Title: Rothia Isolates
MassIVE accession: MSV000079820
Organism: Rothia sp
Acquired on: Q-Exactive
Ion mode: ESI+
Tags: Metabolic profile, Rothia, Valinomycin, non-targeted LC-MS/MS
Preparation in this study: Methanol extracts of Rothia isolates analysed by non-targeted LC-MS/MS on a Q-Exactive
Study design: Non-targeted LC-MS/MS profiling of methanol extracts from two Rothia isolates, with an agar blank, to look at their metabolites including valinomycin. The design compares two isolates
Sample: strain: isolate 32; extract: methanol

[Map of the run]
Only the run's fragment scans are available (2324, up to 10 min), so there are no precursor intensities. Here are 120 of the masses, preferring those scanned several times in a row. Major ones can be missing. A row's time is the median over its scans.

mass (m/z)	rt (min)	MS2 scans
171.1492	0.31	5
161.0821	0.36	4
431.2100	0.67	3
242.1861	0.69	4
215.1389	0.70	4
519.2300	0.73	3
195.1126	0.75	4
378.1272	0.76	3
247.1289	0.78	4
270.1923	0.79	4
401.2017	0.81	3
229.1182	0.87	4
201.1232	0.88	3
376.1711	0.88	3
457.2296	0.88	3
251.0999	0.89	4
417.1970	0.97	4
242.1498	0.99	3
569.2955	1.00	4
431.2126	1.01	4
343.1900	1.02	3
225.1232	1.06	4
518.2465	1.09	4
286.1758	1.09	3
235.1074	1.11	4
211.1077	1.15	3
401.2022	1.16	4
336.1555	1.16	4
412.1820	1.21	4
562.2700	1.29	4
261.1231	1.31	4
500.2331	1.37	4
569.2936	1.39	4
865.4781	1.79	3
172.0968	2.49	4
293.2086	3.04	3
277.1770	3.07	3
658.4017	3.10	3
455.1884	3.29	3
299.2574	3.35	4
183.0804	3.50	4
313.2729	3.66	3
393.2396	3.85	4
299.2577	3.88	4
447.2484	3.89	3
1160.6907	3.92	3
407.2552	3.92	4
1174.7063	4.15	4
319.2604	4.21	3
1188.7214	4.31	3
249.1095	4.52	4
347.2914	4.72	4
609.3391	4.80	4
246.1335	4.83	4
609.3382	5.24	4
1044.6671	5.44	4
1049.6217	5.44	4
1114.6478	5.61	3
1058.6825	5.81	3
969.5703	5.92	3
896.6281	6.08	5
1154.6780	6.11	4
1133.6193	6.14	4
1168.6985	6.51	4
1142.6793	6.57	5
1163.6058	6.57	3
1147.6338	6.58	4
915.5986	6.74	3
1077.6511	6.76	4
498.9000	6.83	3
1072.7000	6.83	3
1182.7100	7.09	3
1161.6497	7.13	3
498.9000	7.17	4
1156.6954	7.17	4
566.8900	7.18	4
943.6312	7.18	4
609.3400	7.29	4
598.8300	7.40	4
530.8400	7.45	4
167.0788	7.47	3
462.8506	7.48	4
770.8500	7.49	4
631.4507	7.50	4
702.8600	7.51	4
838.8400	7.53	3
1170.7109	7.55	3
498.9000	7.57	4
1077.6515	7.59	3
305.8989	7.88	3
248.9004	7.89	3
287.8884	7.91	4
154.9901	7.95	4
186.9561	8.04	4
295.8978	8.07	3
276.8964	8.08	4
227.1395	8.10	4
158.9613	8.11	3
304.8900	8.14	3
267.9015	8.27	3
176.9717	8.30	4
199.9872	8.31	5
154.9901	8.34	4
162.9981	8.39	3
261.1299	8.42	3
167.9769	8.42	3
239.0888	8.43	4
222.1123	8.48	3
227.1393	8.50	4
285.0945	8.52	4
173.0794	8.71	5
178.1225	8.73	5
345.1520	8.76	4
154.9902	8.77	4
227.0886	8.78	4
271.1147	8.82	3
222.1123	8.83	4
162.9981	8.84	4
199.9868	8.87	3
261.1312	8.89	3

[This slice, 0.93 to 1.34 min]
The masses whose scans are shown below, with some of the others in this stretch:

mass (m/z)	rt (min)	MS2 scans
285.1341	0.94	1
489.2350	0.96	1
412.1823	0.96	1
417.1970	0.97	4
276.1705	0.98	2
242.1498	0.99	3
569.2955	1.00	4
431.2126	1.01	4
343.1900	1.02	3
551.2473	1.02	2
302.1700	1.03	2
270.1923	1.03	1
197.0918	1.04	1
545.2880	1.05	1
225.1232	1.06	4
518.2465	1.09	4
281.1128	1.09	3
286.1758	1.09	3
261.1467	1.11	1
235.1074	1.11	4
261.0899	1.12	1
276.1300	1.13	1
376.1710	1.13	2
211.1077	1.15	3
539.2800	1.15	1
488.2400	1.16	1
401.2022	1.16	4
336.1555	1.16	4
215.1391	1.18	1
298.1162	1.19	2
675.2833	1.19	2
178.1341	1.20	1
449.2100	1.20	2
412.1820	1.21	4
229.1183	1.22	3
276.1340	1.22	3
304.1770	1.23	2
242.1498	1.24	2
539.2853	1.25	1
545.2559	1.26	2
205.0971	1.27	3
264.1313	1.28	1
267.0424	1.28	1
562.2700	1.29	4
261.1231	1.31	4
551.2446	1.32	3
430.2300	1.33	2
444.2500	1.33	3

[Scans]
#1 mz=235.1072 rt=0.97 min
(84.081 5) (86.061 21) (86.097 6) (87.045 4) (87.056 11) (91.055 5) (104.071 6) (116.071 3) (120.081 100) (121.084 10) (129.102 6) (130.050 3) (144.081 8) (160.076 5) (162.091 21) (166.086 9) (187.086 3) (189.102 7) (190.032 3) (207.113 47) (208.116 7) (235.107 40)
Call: Composition C12H15N2O3+; not identified further. Estimated probability 1.00. Class: Carboxylic acids and derivatives.
Peaks: 235.107 C12H15N2O3+ (precursor); 207.113 C11H15N2O2+ (CO lost); 189.102 C11H13N2O+ (CH2O2 lost); 166.086 C9H12NO2+ (C3H3NO lost); 162.091 C10H12NO+ (C2H3NO2 lost); 160.076 C10H10NO+ (C2H5NO2 lost); 144.081 C10H10N+ (C2H5NO3 lost); 120.081 C8H10N+ (C4H5NO3 lost); 104.071 C4H10NO2+ (C8H5NO lost); 91.055 C7H7+ (C5H8N2O3 lost); 87.056 C3H7N2O+ (C9H8O2 lost); 86.061 C4H8NO+ (C8H7NO2 lost); 84.081 C5H10N+ (C7H5NO3 lost)

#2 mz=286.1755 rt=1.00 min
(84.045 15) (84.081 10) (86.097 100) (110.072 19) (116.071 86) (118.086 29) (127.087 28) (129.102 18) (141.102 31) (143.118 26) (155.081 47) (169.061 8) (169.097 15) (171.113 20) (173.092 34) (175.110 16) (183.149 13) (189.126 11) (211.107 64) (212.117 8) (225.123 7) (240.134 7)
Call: Likely formula C13H23N3O4 ([M+H]+, ion C13H24N3O4+). Estimated probability 0.99.
Peaks: 240.134 C11H18N3O3+ (C2H6O lost); 225.123 C11H17N2O3+ (C2H7NO lost); 211.107 C10H15N2O3+ (C3H9NO lost); 189.126 C11H15N3+•; 183.149 C10H19N2O+ (C3H5NO3 lost); 175.110 C10H13N3+•; 173.092 C7H13N2O3+ (C6H11NO lost); 171.113 C8H15N2O2+ (C5H9NO2 lost); 169.097 C8H13N2O2+ (C5H11NO2 lost); 169.061 C7H9N2O3+ (C6H15NO lost); 155.081 C7H11N2O2+ (C6H13NO2 lost); 143.118 C7H15N2O+ (C6H9NO3 lost); 141.102 C7H13N2O+ (C6H11NO3 lost); 129.102 C6H13N2O+ (C7H11NO3 lost); 127.087 C6H11N2O+ (C7H13NO3 lost); 118.086 C5H12NO2+ (C8H12N2O2 lost); 116.071 C5H10NO2+ (C8H14N2O2 lost); 110.072 C5H8N3+ (C8H16O4 lost); 86.097 C5H12N+; 84.081 C5H10N+; 84.045 C4H6NO+

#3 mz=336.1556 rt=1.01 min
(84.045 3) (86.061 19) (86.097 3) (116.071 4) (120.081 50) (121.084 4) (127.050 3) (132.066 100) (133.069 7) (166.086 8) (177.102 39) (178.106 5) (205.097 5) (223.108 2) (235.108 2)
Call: Likely formula C16H21N3O5 ([M+H]+, ion C16H22N3O5+). Estimated probability 0.98. Class: Carboxylic acids and derivatives.
Chance of each structure for C16H21N3O5 [M+H]+: NCC(=O)NC(Cc1ccccc1)C(=O)N1CC(O)CC1C(=O)O (in silico), p=0.13; NC(Cc1ccccc1)C(=O)NCC(=O)N1CC(O)CC1C(=O)O (in silico), p=0.08; not listed, p=0.79
Peaks: 205.097 C11H13N2O2+ (C5H9NO3 lost); 177.102 C10H13N2O+ (C6H9NO4 lost); 166.086 C9H12NO2+ (C7H10N2O3 lost); 132.066 C5H10NO3+; 120.081 C8H10N+; 86.061 C4H8NO+

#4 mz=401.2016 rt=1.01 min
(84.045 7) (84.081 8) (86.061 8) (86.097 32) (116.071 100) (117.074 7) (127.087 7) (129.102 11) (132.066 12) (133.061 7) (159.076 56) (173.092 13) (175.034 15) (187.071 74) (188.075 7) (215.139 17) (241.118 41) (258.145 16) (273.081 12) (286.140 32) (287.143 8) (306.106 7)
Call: Likely formula C17H28N4O7 ([M+H]+, ion C17H29N4O7+). Estimated probability 0.92. Class: Carboxylic acids and derivatives.
Peaks: 286.140 C12H20N3O5+ (C5H9NO2 lost); 258.145 C11H20N3O4+ (C6H9NO3 lost); 241.118 C11H17N2O4+ (C6H12N2O3 lost); 215.139 C10H19N2O3+ (C7H10N2O4 lost); 187.071 C7H11N2O4+; 175.034 C5H7N2O5+; 173.092 C7H13N2O3+; 159.076 C6H11N2O3+; 133.061 C4H9N2O3+; 132.066 C5H10NO3+; 129.102 C6H13N2O+; 127.087 C6H11N2O+; 116.071 C5H10NO2+; 86.097 C5H12N+; 86.061 C4H8NO+; 84.081 C5H10N+; 84.045 C4H6NO+

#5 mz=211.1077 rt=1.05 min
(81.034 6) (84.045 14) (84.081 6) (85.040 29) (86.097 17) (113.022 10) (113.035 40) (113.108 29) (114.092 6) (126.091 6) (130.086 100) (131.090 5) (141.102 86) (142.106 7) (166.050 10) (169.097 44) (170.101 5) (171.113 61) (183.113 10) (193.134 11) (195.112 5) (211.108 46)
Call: Best ion formula, uncertain: C10H15N2O3+. Estimated probability 0.78. Class: Carboxylic acids and derivatives. Possibly formed in the source.
Peaks: 211.108 C10H15N2O3+ (precursor); 183.113 C9H15N2O2+ (CO lost); 169.097 C8H13N2O2+ (C2H2O lost); 166.050 C8H8NO3+ (C2H7N lost); 141.102 C7H13N2O+ (C3H2O2 lost); 130.086 C6H12NO2+ (C4H3NO lost); 126.091 C7H12NO+ (C3H3NO2 lost); 114.092 C6H12NO+ (C4H3NO2 lost); 113.108 C6H13N2+ (C4H2O3 lost); 113.035 C4H5N2O2+ (C6H10O lost); 86.097 C5H12N+ (C5H3NO3 lost); 85.040 C3H5N2O+ (C7H10O2 lost); 84.081 C5H10N+ (C5H5NO3 lost); 84.045 C4H6NO+ (C6H9NO2 lost); 81.034 C5H5O+ (C5H10N2O2 lost)

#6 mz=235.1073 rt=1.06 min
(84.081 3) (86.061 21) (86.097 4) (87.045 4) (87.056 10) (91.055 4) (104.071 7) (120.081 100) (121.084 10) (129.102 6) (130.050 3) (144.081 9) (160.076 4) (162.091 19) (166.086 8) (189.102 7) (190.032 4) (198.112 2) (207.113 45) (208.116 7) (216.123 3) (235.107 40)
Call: Composition C12H15N2O3+; not identified further. Estimated probability 1.00. Class: Carboxylic acids and derivatives.
Peaks: 235.107 C12H15N2O3+ (precursor); 207.113 C11H15N2O2+ (CO lost); 189.102 C11H13N2O+ (CH2O2 lost); 166.086 C9H12NO2+ (C3H3NO lost); 162.091 C10H12NO+ (C2H3NO2 lost); 160.076 C10H10NO+ (C2H5NO2 lost); 144.081 C10H10N+ (C2H5NO3 lost); 120.081 C8H10N+ (C4H5NO3 lost); 104.071 C4H10NO2+ (C8H5NO lost); 91.055 C7H7+ (C5H8N2O3 lost); 87.056 C3H7N2O+ (C9H8O2 lost); 86.061 C4H8NO+ (C8H7NO2 lost)

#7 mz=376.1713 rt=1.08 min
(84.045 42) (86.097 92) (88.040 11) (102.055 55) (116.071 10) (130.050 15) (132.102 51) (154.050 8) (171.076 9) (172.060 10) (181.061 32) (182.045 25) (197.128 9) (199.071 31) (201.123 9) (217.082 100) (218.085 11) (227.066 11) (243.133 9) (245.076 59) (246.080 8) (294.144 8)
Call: Likely formula C15H25N3O8 ([M+H]+, ion C15H26N3O8+). Estimated probability 0.98. Class: Polypeptides.
Chance of each structure for C15H25N3O8 [M+H]+: Asp-Glu-Leu, CC(C)CC(NC(=O)C(CCC(=O)O)NC(=O)C(N)CC(=O)O)C(=O)O, p=0.10; Asp-Glu-Ile, CCC(C)C(NC(=O)C(CCC(=O)O)NC(=O)C(N)CC(=O)O)C(=O)O, p=0.07; Glu-Asp-Ile, CCC(C)C(NC(=O)C(CC(=O)O)NC(=O)C(N)CCC(=O)O)C(=O)O, p=0.04; not listed, p=0.79
Peaks: 294.144 C14H20N3O4+; 245.076 C9H13N2O6+ (C6H13NO2 lost); 243.133 C11H19N2O4+ (C4H7NO4 lost); 227.066 C9H11N2O5+ (C6H15NO3 lost); 217.082 C8H13N2O5+ (C7H13NO3 lost); 201.123 C9H17N2O3+ (C6H9NO5 lost); 199.071 C8H11N2O4+ (C7H15NO4 lost); 197.128 C10H17N2O2+ (C5H9NO6 lost); 182.045 C8H8NO4+ (C7H18N2O4 lost); 181.061 C8H9N2O3+ (C7H17NO5 lost); 172.060 C7H10NO4+; 171.076 C7H11N2O3+; 154.050 C7H8NO3+; 132.102 C6H14NO2+; 130.050 C5H8NO3+; 116.071 C5H10NO2+; 102.055 C4H8NO2+; 88.040 C3H6NO2+; 86.097 C5H12N+; 84.045 C4H6NO+

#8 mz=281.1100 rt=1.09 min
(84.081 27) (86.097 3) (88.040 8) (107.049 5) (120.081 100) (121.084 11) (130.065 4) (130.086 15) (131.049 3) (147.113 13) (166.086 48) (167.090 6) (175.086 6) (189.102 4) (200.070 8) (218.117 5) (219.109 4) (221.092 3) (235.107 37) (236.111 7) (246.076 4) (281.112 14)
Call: Tentatively Asp-Phe, NC(CC(=O)O)C(=O)NC(Cc1ccccc1)C(=O)O or a related isomer (C13H16N2O5, [M+H]+). Estimated probability 0.55.
Peaks: 281.112 C13H17N2O5+ (precursor); 246.076 C13H12NO4+ (H2O + NH3 lost); 235.107 C12H15N2O3+ (CH2O2 lost); 200.070 C12H10NO2+; 189.102 C11H13N2O+ (C2H4O4 lost); 175.086 C10H11N2O+ (C3H6O4 lost); 166.086 C9H12NO2+ (C4H5NO3 lost); 130.086 C6H12NO2+ (C7H5NO3 lost); 120.081 C8H10N+ (C5H7NO5 lost); 107.049 C7H7O+ (C6H10N2O4 lost); 88.040 C3H6NO2+ (C10H11NO3 lost); 84.081 C5H10N+ (C8H7NO5 lost)

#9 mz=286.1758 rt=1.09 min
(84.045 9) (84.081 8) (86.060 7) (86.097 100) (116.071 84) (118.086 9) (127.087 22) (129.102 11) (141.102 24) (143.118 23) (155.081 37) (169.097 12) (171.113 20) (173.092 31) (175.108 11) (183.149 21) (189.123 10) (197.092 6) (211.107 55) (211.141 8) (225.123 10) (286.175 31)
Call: Likely formula C13H23N3O4 ([M+H]+, ion C13H24N3O4+). Estimated probability 0.99.
Peaks: 286.175 C13H24N3O4+ (precursor); 225.123 C11H17N2O3+ (C2H7NO lost); 211.107 C10H15N2O3+ (C3H9NO lost); 197.092 C9H13N2O3+ (C4H11NO lost); 189.123 C8H17N2O3+ (C5H7NO lost); 183.149 C10H19N2O+ (C3H5NO3 lost); 175.108 C7H15N2O3+ (C6H9NO lost); 173.092 C7H13N2O3+ (C6H11NO lost); 171.113 C8H15N2O2+ (C5H9NO2 lost); 169.097 C8H13N2O2+ (C5H11NO2 lost); 155.081 C7H11N2O2+ (C6H13NO2 lost); 143.118 C7H15N2O+ (C6H9NO3 lost); 141.102 C7H13N2O+ (C6H11NO3 lost); 129.102 C6H13N2O+ (C7H11NO3 lost); 127.087 C6H11N2O+ (C7H13NO3 lost); 118.086 C5H12NO2+ (C8H12N2O2 lost); 116.071 C5H10NO2+ (C8H14N2O2 lost); 86.097 C5H12N+; 86.060 C4H8NO+; 84.081 C5H10N+; 84.045 C4H6NO+

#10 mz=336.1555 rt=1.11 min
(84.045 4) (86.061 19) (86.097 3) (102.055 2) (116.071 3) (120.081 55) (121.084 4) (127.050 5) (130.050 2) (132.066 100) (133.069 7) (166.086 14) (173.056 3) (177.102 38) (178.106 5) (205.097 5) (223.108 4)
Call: Likely formula C16H21N3O5 ([M+H]+, ion C16H22N3O5+). Estimated probability 0.97. Class: Carboxylic acids and derivatives.
Chance of each structure for C16H21N3O5 [M+H]+: NCC(=O)NC(Cc1ccccc1)C(=O)N1CC(O)CC1C(=O)O (in silico), p=0.13; NC(Cc1ccccc1)C(=O)NCC(=O)N1CC(O)CC1C(=O)O (in silico), p=0.08; not listed, p=0.79
Peaks: 205.097 C11H13N2O2+ (C5H9NO3 lost); 177.102 C10H13N2O+ (C6H9NO4 lost); 166.086 C9H12NO2+ (C7H10N2O3 lost); 132.066 C5H10NO3+; 127.050 C5H7N2O2+; 120.081 C8H10N+; 86.061 C4H8NO+

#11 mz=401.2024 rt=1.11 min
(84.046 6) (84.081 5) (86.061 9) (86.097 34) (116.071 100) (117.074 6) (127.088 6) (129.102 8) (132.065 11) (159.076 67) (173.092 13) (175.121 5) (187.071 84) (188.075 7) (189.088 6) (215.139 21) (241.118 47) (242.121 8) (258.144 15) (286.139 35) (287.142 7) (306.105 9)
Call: Likely formula C17H28N4O7 ([M+H]+, ion C17H29N4O7+). Estimated probability 0.94. Class: Carboxylic acids and derivatives.
Peaks: 286.139 C12H20N3O5+ (C5H9NO2 lost); 258.144 C11H20N3O4+ (C6H9NO3 lost); 241.118 C11H17N2O4+ (C6H12N2O3 lost); 215.139 C10H19N2O3+ (C7H10N2O4 lost); 189.088 C7H13N2O4+; 187.071 C7H11N2O4+; 173.092 C7H13N2O3+; 159.076 C6H11N2O3+; 132.065 C5H10NO3+; 129.102 C6H13N2O+; 116.071 C5H10NO2+; 86.097 C5H12N+; 86.061 C4H8NO+; 84.081 C5H10N+

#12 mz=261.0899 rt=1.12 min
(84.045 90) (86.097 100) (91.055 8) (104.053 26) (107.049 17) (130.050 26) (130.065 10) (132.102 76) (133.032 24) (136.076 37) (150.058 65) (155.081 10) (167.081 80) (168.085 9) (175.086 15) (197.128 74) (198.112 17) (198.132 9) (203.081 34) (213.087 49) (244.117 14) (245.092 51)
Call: Composition C10H17N2O4S+; not identified further. Estimated probability 1.00. Class: Carboxylic acids and derivatives.
Peaks: 213.087 C9H13N2O4+ (CH4S lost); 198.112 C10H16NO3+ (HNOS lost); 197.128 C10H17N2O2+ (O2S lost); 175.086 C10H11N2O+; 167.081 C8H11N2O2+ (C2H6O2S lost); 155.081 C7H11N2O2+ (C3H6O2S lost); 150.058 C5H12NO2S+ (C5H5NO2 lost); 136.076 C8H10NO+ (C2H7NO3S lost); 133.032 C5H9O2S+ (C5H8N2O2 lost); 132.102 C6H14NO2+ (C4H3NO2S lost); 130.065 C9H8N+; 130.050 C5H8NO3+ (C5H9NOS lost); 107.049 C7H7O+ (C3H10N2O3S lost); 104.053 C4H10NS+ (C6H7NO4 lost); 91.055 C7H7+ (C3H10N2O4S lost); 86.097 C5H12N+ (C5H5NO4S lost); 84.045 C4H6NO+ (C6H11NO3S lost)

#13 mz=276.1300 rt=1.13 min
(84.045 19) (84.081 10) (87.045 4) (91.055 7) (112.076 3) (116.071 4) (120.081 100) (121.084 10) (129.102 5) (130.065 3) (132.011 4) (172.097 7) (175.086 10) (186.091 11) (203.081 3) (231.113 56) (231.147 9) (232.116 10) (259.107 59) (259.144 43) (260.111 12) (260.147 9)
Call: By mass alone: 172.097 C8H14NO3+, 129.102 C6H13N2O+, 120.081 C8H10N+. No confident formula. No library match.

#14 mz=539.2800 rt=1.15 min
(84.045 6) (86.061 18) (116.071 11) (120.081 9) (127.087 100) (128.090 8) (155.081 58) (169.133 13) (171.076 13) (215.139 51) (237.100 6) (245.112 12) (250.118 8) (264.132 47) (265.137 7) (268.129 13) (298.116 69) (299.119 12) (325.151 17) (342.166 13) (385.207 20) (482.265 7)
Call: By mass alone: 171.076 C7H11N2O3+, 169.133 C9H17N2O+, 155.081 C7H11N2O2+, 127.087 C6H11N2O+, 120.081 C8H10N+, 116.071 C5H10NO2+, 86.061 C4H8NO+. No confident formula. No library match.

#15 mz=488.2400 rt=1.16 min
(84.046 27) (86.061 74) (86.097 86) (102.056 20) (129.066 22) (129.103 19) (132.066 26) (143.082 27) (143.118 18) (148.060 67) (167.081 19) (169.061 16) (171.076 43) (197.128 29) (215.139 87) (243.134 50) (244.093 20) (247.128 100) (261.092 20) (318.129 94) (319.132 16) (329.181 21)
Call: By mass alone: 171.076 C7H11N2O3+, 169.061 C7H9N2O3+, 167.081 C8H11N2O2+, 143.118 C7H15N2O+, 143.082 C6H11N2O2+, 132.066 C5H10NO3+, 129.103 C6H13N2O+, 129.066 C5H9N2O2+, 86.097 C5H12N+, 86.061 C4H8NO+. No confident formula. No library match.

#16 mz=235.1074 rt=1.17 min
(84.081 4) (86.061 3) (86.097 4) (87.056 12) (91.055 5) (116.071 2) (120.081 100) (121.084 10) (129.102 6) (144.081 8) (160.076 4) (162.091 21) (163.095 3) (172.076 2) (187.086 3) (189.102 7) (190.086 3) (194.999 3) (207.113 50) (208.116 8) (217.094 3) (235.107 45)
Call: Composition C12H15N2O3+; not identified further. Estimated probability 1.00. Class: Carboxylic acids and derivatives.
Peaks: 235.107 C12H15N2O3+ (precursor); 207.113 C11H15N2O2+ (CO lost); 189.102 C11H13N2O+ (CH2O2 lost); 162.091 C10H12NO+ (C2H3NO2 lost); 160.076 C10H10NO+ (C2H5NO2 lost); 144.081 C10H10N+ (C2H5NO3 lost); 120.081 C8H10N+ (C4H5NO3 lost); 91.055 C7H7+ (C5H8N2O3 lost); 87.056 C3H7N2O+ (C9H8O2 lost)

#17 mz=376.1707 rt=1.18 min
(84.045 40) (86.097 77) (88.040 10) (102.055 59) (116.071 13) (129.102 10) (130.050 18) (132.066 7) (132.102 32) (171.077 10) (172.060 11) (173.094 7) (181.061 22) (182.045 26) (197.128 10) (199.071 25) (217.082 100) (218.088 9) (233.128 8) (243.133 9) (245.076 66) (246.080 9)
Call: Likely formula C15H25N3O8 ([M+H]+, ion C15H26N3O8+). Estimated probability 0.97. Class: Polypeptides.
Chance of each structure for C15H25N3O8 [M+H]+: Asp-Glu-Leu, CC(C)CC(NC(=O)C(CCC(=O)O)NC(=O)C(N)CC(=O)O)C(=O)O, p=0.10; Asp-Glu-Ile, CCC(C)C(NC(=O)C(CCC(=O)O)NC(=O)C(N)CC(=O)O)C(=O)O, p=0.07; Glu-Asp-Ile, CCC(C)C(NC(=O)C(CC(=O)O)NC(=O)C(N)CCC(=O)O)C(=O)O, p=0.04; not listed, p=0.79
Peaks: 245.076 C9H13N2O6+ (C6H13NO2 lost); 243.133 C11H19N2O4+ (C4H7NO4 lost); 233.128 C13H17N2O2+; 217.082 C8H13N2O5+ (C7H13NO3 lost); 199.071 C8H11N2O4+ (C7H15NO4 lost); 197.128 C10H17N2O2+ (C5H9NO6 lost); 182.045 C8H8NO4+ (C7H18N2O4 lost); 181.061 C8H9N2O3+ (C7H17NO5 lost); 172.060 C7H10NO4+; 171.077 C7H11N2O3+; 132.102 C6H14NO2+; 132.066 C5H10NO3+; 130.050 C5H8NO3+; 129.102 C6H13N2O+; 116.071 C5H10NO2+; 102.055 C4H8NO2+; 88.040 C3H6NO2+; 86.097 C5H12N+; 84.045 C4H6NO+

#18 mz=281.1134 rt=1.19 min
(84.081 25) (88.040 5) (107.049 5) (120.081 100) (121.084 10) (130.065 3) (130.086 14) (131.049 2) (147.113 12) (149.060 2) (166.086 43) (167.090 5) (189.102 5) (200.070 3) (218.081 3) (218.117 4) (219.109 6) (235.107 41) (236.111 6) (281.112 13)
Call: Level 3: C13H16N2O5 | [M+H]+ | Asp-Phe or isomer | NC(CC(=O)O)C(=O)NC(Cc1ccccc1)C(=O)O. (Organic acids and derivatives / Carboxylic acids and derivatives).
Peaks: 281.112 C13H17N2O5+ (precursor); 235.107 C12H15N2O3+ (CH2O2 lost); 200.070 C12H10NO2+; 166.086 C9H12NO2+ (C4H5NO3 lost); 149.060 C9H9O2+ (C4H8N2O3 lost); 131.049 C9H7O+ (C4H10N2O4 lost); 130.065 C9H8N+ (C4H9NO5 lost); 120.081 C8H10N+ (C5H7NO5 lost); 88.040 C3H6NO2+ (C10H11NO3 lost)

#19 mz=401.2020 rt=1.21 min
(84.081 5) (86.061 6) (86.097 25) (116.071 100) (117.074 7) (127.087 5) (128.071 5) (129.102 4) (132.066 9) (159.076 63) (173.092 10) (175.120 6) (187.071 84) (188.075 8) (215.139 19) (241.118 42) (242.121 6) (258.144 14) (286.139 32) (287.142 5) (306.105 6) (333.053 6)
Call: Likely formula C17H28N4O7 ([M+H]+, ion C17H29N4O7+). Estimated probability 0.95. Class: Carboxylic acids and derivatives.
Peaks: 286.139 C12H20N3O5+ (C5H9NO2 lost); 258.144 C11H20N3O4+ (C6H9NO3 lost); 241.118 C11H17N2O4+ (C6H12N2O3 lost); 215.139 C10H19N2O3+ (C7H10N2O4 lost); 187.071 C7H11N2O4+; 175.120 C6H15N4O2+; 173.092 C7H13N2O3+; 159.076 C6H11N2O3+; 132.066 C5H10NO3+; 129.102 C6H13N2O+; 128.071 C6H10NO2+; 127.087 C6H11N2O+; 116.071 C5H10NO2+; 86.097 C5H12N+; 86.061 C4H8NO+; 84.081 C5H10N+

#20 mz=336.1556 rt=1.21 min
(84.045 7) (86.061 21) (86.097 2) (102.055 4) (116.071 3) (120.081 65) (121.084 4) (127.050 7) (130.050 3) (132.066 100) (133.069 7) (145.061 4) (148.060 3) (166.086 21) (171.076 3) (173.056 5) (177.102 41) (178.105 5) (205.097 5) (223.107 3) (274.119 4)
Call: Likely formula C16H21N3O5 ([M+H]+, ion C16H22N3O5+). Estimated probability 0.96. Class: Carboxylic acids and derivatives.
Chance of each structure for C16H21N3O5 [M+H]+: NCC(=O)NC(Cc1ccccc1)C(=O)N1CC(O)CC1C(=O)O (in silico), p=0.13; NC(Cc1ccccc1)C(=O)NCC(=O)N1CC(O)CC1C(=O)O (in silico), p=0.08; not listed, p=0.79
Peaks: 274.119 C14H16N3O3+ (C2H6O2 lost); 205.097 C11H13N2O2+ (C5H9NO3 lost); 177.102 C10H13N2O+ (C6H9NO4 lost); 173.056 C6H9N2O4+ (C10H13NO lost); 166.086 C9H12NO2+ (C7H10N2O3 lost); 145.061 C5H9N2O3+ (C11H13NO2 lost); 132.066 C5H10NO3+; 127.050 C5H7N2O2+; 120.081 C8H10N+; 86.061 C4H8NO+; 84.045 C4H6NO+

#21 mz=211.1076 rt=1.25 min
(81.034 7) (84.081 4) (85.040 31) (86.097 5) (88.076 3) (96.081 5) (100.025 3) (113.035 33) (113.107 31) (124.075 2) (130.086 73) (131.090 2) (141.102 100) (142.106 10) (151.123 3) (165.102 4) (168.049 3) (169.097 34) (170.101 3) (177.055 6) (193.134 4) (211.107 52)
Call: Composition C10H15N2O3+; not identified further. Estimated probability 0.99.
Peaks: 211.107 C10H15N2O3+ (precursor); 169.097 C8H13N2O2+ (C2H2O lost); 141.102 C7H13N2O+ (C3H2O2 lost); 130.086 C6H12NO2+ (C4H3NO lost); 113.107 C6H13N2+ (C4H2O3 lost); 113.035 C4H5N2O2+ (C6H10O lost); 96.081 C6H10N+ (C4H5NO3 lost); 86.097 C5H12N+ (C5H3NO3 lost); 85.040 C3H5N2O+ (C7H10O2 lost); 81.034 C5H5O+ (C5H10N2O2 lost)

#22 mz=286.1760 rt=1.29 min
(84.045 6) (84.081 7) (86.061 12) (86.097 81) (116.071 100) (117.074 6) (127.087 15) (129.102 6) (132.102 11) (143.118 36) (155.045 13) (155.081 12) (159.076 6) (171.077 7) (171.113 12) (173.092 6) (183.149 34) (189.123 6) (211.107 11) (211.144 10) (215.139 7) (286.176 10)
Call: Likely formula C13H23N3O4 ([M+H]+, ion C13H24N3O4+). Estimated probability 0.94.
Chance of each structure for C13H23N3O4 [M+H]+: CC(C)CC(N)C(=O)NCC(=O)N1CCCC1C(=O)O, p=0.20; Ile-Gly-Pro, CCC(C)C(N)C(=O)NCC(=O)N1CCCC1C(=O)O, p=0.05; not listed, p=0.75
Peaks: 286.176 C13H24N3O4+ (precursor); 215.139 C10H19N2O3+ (C3H5NO lost); 211.144 C11H19N2O2+ (C2H5NO2 lost); 211.107 C10H15N2O3+ (C3H9NO lost); 189.123 C8H17N2O3+ (C5H7NO lost); 183.149 C10H19N2O+ (C3H5NO3 lost); 173.092 C7H13N2O3+ (C6H11NO lost); 171.113 C8H15N2O2+ (C5H9NO2 lost); 171.077 C7H11N2O3+ (C6H13NO lost); 159.076 C6H11N2O3+ (C7H13NO lost); 155.081 C7H11N2O2+ (C6H13NO2 lost); 155.045 C6H7N2O3+ (C7H17NO lost); 143.118 C7H15N2O+ (C6H9NO3 lost); 132.102 C6H14NO2+ (C7H10N2O2 lost); 129.102 C6H13N2O+ (C7H11NO3 lost); 127.087 C6H11N2O+ (C7H13NO3 lost); 116.071 C5H10NO2+ (C8H14N2O2 lost); 86.097 C5H12N+; 86.061 C4H8NO+; 84.081 C5H10N+; 84.045 C4H6NO+

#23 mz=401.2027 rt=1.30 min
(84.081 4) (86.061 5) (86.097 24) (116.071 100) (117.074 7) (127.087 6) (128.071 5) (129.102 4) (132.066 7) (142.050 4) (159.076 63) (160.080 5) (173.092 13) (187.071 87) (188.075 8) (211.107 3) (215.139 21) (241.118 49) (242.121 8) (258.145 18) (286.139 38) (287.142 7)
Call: Likely formula C17H28N4O7 ([M+H]+, ion C17H29N4O7+). Estimated probability 0.95. Class: Carboxylic acids and derivatives.
Peaks: 286.139 C12H20N3O5+ (C5H9NO2 lost); 258.145 C11H20N3O4+ (C6H9NO3 lost); 241.118 C11H17N2O4+ (C6H12N2O3 lost); 215.139 C10H19N2O3+ (C7H10N2O4 lost); 187.071 C7H11N2O4+; 173.092 C7H13N2O3+; 159.076 C6H11N2O3+; 132.066 C5H10NO3+; 128.071 C6H10NO2+; 127.087 C6H11N2O+; 116.071 C5H10NO2+; 86.097 C5H12N+; 86.061 C4H8NO+; 84.081 C5H10N+

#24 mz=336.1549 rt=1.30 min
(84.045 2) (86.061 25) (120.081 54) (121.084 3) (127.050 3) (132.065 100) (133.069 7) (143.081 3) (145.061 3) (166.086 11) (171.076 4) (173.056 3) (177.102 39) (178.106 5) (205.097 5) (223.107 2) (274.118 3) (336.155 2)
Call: Likely formula C16H21N3O5 ([M+H]+, ion C16H22N3O5+). Estimated probability 0.98. Class: Carboxylic acids and derivatives.
Chance of each structure for C16H21N3O5 [M+H]+: NCC(=O)NC(Cc1ccccc1)C(=O)N1CC(O)CC1C(=O)O (in silico), p=0.13; NC(Cc1ccccc1)C(=O)NCC(=O)N1CC(O)CC1C(=O)O (in silico), p=0.08; not listed, p=0.79
Peaks: 336.155 C16H22N3O5+ (precursor); 205.097 C11H13N2O2+ (C5H9NO3 lost); 177.102 C10H13N2O+ (C6H9NO4 lost); 166.086 C9H12NO2+ (C7H10N2O3 lost); 132.065 C5H10NO3+; 120.081 C8H10N+; 86.061 C4H8NO+

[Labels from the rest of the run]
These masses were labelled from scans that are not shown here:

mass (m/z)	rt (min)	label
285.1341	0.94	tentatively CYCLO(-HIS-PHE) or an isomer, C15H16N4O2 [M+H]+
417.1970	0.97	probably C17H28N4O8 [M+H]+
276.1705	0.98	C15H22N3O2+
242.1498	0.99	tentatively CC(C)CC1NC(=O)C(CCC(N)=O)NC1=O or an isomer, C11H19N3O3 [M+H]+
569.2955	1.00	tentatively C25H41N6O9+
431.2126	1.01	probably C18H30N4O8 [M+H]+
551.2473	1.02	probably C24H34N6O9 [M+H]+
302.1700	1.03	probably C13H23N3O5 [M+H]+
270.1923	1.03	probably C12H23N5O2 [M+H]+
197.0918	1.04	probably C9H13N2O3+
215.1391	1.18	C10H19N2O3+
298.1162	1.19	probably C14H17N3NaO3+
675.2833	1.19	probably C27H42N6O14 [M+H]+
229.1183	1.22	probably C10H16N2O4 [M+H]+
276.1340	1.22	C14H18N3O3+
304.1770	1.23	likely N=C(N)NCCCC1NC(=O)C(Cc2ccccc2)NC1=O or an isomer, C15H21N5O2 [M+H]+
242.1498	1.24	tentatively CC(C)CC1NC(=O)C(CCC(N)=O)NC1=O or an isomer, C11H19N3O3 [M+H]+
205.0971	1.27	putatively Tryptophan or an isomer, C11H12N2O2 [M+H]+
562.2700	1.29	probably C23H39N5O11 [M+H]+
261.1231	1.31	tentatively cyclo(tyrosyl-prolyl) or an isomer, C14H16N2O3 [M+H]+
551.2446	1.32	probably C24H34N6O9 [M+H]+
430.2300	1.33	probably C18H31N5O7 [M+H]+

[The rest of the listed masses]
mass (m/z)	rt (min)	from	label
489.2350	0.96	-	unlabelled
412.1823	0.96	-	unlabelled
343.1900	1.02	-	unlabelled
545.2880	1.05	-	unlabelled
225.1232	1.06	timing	probably [M+H-NH3]+ of the molecule that gives 242.1498 (tentatively CC(C)CC1NC(=O)C(CCC(N)=O)NC1=O or an isomer)
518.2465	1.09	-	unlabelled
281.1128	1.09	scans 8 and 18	tentatively Asp-Phe or an isomer, C13H16N2O5 [M+H]+
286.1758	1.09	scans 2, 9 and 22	probably C13H23N3O4 [M+H]+
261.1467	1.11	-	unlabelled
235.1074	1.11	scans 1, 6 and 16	C12H15N2O3+
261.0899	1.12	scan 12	C10H17N2O4S+
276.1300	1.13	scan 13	unlabelled
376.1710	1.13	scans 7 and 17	probably C15H25N3O8 [M+H]+
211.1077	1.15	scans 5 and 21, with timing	probably [M+H-H2O]+ of the molecule that gives 229.1183 (C10H16N2O4)
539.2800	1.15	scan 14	unlabelled
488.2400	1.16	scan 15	unlabelled
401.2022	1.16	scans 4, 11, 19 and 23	probably C17H28N4O7 [M+H]+
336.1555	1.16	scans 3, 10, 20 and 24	probably C16H21N3O5 [M+H]+
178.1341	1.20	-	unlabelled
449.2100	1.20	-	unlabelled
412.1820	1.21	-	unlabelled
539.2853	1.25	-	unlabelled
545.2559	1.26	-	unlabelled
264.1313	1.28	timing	probably [M+Na]+ of the molecule that gives 242.1498 (tentatively CC(C)CC1NC(=O)C(CCC(N)=O)NC1=O or an isomer)
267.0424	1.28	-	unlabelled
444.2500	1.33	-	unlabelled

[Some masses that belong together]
- At 0.99 min, 2 masses probably come from one molecule, tentatively CC(C)CC1NC(=O)C(CCC(N)=O)NC1=O or an isomer (C11H19N3O3): 242.1498 [M+H]+ and 225.1232 [M+H-NH3]+.
- At 1.22 min, 2 masses probably come from one molecule, C10H16N2O4: 229.1183 [M+H]+ and 211.1077 [M+H-H2O]+.
- At 1.24 min, 2 masses probably come from one molecule, tentatively CC(C)CC1NC(=O)C(CCC(N)=O)NC1=O or an isomer (C11H19N3O3): 242.1498 [M+H]+ and 264.1313 [M+Na]+.